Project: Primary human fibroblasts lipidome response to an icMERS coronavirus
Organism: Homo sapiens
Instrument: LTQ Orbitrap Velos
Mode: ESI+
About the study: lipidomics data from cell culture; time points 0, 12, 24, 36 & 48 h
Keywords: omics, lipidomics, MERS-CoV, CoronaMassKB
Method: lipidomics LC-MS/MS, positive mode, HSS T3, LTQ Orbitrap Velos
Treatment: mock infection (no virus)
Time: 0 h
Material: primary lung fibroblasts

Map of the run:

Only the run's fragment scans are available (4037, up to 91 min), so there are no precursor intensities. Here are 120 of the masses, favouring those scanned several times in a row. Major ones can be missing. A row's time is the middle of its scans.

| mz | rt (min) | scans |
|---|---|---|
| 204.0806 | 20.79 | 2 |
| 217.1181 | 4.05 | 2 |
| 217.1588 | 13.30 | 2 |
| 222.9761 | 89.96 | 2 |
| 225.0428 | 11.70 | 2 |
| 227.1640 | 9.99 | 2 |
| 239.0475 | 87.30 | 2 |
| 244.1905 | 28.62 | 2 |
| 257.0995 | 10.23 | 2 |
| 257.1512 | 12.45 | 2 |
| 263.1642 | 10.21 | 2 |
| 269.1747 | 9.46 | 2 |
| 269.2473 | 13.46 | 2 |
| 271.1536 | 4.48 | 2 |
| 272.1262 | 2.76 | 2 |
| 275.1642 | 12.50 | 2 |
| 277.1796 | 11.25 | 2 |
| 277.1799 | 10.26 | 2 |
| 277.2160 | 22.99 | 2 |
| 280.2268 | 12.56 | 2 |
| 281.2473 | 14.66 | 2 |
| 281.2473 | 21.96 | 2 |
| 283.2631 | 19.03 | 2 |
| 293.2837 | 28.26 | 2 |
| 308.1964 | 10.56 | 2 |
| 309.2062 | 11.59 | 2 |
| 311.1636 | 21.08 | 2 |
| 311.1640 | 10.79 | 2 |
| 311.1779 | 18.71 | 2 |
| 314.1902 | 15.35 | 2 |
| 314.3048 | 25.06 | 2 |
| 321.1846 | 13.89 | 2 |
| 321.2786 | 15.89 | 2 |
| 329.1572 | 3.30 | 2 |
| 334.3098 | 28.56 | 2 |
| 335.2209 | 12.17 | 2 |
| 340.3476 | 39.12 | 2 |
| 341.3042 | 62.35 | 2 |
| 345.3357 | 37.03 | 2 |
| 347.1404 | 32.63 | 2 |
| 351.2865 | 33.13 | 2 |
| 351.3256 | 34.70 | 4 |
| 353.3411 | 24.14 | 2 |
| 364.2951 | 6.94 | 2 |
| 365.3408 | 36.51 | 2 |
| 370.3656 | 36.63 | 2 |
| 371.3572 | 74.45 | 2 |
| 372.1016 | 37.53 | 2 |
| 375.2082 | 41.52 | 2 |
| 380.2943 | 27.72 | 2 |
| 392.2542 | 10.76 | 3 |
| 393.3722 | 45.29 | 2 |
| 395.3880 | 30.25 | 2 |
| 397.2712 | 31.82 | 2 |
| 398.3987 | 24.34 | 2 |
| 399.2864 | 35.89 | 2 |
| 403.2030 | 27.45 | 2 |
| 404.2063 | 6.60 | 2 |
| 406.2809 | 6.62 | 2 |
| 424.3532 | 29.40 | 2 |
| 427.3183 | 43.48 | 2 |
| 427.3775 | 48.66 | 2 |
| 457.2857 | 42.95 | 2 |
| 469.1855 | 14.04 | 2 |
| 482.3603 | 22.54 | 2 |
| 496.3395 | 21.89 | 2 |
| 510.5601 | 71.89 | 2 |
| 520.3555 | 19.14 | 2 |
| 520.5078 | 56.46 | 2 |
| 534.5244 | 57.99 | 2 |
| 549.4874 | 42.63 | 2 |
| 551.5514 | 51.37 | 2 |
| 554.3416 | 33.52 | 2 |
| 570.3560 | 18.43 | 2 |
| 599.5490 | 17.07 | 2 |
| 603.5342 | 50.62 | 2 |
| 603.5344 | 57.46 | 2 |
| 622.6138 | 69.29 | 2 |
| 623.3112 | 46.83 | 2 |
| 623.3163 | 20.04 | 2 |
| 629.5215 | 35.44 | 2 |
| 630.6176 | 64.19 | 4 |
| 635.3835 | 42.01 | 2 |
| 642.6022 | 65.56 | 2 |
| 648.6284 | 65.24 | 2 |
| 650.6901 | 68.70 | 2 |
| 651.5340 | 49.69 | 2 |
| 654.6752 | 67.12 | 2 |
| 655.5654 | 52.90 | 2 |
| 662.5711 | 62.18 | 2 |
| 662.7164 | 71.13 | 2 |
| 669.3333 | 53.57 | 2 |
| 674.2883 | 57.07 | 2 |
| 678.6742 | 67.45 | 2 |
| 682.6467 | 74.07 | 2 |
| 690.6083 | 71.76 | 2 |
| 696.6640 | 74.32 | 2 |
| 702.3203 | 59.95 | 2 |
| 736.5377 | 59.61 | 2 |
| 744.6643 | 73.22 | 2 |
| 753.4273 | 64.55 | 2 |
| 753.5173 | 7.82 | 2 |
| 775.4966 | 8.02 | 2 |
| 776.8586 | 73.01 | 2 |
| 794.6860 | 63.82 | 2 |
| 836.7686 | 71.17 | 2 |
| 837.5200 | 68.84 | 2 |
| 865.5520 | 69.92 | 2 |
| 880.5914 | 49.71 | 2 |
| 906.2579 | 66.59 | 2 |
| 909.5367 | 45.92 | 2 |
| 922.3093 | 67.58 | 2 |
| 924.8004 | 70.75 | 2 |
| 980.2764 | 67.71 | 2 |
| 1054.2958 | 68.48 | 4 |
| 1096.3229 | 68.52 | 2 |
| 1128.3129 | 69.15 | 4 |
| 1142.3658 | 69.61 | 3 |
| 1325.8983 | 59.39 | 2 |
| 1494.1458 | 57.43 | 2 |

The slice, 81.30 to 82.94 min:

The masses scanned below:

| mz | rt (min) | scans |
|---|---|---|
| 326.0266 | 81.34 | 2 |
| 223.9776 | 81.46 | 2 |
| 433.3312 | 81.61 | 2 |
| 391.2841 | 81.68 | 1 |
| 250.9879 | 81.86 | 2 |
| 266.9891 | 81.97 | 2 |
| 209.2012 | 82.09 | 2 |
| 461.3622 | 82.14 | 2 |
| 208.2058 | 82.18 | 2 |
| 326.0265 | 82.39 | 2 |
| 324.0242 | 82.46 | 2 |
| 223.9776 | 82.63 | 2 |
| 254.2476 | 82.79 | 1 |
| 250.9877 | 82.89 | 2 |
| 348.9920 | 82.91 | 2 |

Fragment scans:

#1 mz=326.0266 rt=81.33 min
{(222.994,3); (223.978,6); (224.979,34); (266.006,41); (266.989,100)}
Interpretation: Precursor loses C2H4O2 to 266.006. Tentative formulas, best first: C12H12N3O4S2+, score 0.45. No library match.

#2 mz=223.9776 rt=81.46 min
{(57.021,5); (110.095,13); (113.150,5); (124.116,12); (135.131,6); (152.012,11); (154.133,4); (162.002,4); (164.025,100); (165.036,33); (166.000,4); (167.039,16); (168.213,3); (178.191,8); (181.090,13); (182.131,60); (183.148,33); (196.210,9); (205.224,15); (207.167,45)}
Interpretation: Reads as inorganic or metal-containing ion. A better scan would help confirm this. Confidence 0.78.

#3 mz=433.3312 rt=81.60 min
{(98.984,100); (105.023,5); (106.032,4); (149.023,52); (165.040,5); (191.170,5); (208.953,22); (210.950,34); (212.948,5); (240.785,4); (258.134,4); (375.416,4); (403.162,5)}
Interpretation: Ion formula probably C27H45O4+. A better scan would help confirm this. Much of the strong signal is not assigned to this ion.

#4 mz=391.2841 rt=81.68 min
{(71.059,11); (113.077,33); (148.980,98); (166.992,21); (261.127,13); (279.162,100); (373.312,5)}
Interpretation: Ion formula probably C24H39O4+. A better scan would help confirm this. Much of the strong signal is not assigned to this ion.

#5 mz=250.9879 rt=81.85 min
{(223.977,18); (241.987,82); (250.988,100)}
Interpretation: Reads as inorganic or metal-containing ion. Confidence 0.80.

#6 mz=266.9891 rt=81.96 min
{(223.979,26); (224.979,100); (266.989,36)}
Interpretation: Reads as inorganic or metal-containing ion. Confidence 0.80.

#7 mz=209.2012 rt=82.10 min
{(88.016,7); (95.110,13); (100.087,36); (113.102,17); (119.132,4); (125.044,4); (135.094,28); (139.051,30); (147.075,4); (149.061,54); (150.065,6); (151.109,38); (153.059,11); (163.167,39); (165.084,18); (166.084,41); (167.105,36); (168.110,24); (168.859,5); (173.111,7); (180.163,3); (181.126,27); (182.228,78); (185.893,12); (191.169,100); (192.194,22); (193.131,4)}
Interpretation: Composition C13H25N2+; not identified further. A better scan would help confirm this. Much of the strong signal is not assigned to this ion.

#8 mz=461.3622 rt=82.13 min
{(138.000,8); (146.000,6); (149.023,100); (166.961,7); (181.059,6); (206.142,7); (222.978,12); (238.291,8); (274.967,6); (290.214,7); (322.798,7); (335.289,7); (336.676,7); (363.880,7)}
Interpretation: C29H49O4+; most likely C29H48O4 as [M+H]+. No structure assigned. Confidence 0.74. Class: Benzene and substituted derivatives. A better scan would help confirm this.
Assigned peaks: m/z 149.023 C8H5O3+
Chance of each structure for C29H48O4 [M+H]+: 0.07 1-O-decyl 2-O-undecyl benzene-1,2-dicarboxylate, CCCCCCCCCCCOC(=O)c1ccccc1C(=O)OCCCCCCCCCC; 0.07 2-henicosoxycarbonylbenzoic acid, CCCCCCCCCCCCCCCCCCCCCOC(=O)c1ccccc1C(=O)O; 0.03 1-O-butyl 2-O-heptadecyl benzene-1,2-dicarboxylate, CCCCCCCCCCCCCCCCCOC(=O)c1ccccc1C(=O)OCCCC; 0.83 something else

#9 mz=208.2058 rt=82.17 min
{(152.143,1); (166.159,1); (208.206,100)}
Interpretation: Composition C14H26N+; not identified further. Confidence 1.00.
Assigned peaks: m/z 152.143 C10H18N+; m/z 166.159 C11H20N+; m/z 208.206 precursor

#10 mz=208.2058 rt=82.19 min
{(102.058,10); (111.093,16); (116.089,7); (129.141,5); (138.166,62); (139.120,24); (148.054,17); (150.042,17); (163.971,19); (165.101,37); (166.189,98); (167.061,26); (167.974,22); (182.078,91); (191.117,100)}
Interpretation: Ion formula probably C14H26N+. Much of the strong signal is not assigned to this ion.

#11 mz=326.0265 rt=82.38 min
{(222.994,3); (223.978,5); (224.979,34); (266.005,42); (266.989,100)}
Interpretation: Precursor loses C2H4O2 to 266.005. Tentative formulas, best first: C14H7F3NO5+, score 0.33. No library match.

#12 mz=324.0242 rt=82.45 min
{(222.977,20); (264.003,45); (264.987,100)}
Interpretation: Precursor loses C2H4O2 to 264.003. Tentative formulas, best first: C8H16KNO8P+, score 0.43. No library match.

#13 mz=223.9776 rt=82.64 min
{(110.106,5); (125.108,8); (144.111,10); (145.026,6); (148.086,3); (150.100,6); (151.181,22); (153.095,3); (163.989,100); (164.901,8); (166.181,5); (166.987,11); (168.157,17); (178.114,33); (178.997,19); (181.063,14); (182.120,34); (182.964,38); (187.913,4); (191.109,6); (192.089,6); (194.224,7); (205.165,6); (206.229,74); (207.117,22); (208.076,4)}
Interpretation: Reads as inorganic or metal-containing ion. A better scan would help confirm this. Confidence 0.78.

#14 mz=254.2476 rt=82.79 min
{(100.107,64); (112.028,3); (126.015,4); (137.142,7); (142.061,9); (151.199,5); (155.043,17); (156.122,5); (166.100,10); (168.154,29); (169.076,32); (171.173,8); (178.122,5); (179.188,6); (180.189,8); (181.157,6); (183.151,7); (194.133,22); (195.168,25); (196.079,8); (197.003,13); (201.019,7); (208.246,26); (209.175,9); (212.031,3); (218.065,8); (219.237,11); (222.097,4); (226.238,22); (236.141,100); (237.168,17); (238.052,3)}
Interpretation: Ion formula probably C16H32NO+. Much of the strong signal is not assigned to this ion.

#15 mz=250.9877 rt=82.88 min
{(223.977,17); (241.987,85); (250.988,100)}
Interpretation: Reads as inorganic or metal-containing ion. A better scan would help confirm this. Confidence 0.78.

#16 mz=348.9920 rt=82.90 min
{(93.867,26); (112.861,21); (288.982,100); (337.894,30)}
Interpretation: Reads as inorganic or metal-containing ion. Confidence 0.65.

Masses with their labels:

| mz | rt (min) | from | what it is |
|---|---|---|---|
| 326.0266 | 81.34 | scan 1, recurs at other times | unknown (perhaps background, or a peak's tail) |
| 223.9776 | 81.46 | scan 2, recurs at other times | probably an inorganic or metal-containing ion (perhaps background, or a peak's tail) |
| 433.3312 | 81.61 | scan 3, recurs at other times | tentatively C27H45O4+ (the spectrum may be mixed) (perhaps background, or a peak's tail) |
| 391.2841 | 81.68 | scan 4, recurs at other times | tentatively C24H39O4+ (the spectrum may be mixed) (perhaps background, or a peak's tail) |
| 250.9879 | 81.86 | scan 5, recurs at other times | probably an inorganic or metal-containing ion (perhaps background, or a peak's tail) |
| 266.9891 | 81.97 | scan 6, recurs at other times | probably an inorganic or metal-containing ion (perhaps background, or a peak's tail) |
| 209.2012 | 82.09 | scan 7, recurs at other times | probably C13H25N2+ (the spectrum may be mixed) (perhaps background, or a peak's tail) |
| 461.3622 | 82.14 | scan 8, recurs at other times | probably C29H48O4 [M+H]+ (perhaps background, or a peak's tail) |
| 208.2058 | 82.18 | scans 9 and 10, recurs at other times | C14H26N+ (perhaps background, or a peak's tail) |
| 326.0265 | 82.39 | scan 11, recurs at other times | unknown (perhaps background, or a peak's tail) |
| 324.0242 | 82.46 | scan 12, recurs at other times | unknown (perhaps background, or a peak's tail) |
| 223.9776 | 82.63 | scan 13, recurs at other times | probably an inorganic or metal-containing ion (perhaps background, or a peak's tail) |
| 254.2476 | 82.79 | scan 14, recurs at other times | tentatively C16H32NO+ (the spectrum may be mixed) (perhaps background, or a peak's tail) |
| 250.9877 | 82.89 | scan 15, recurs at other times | probably an inorganic or metal-containing ion (perhaps background, or a peak's tail) |
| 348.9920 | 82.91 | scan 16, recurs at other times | probably an inorganic or metal-containing ion (perhaps background, or a peak's tail) |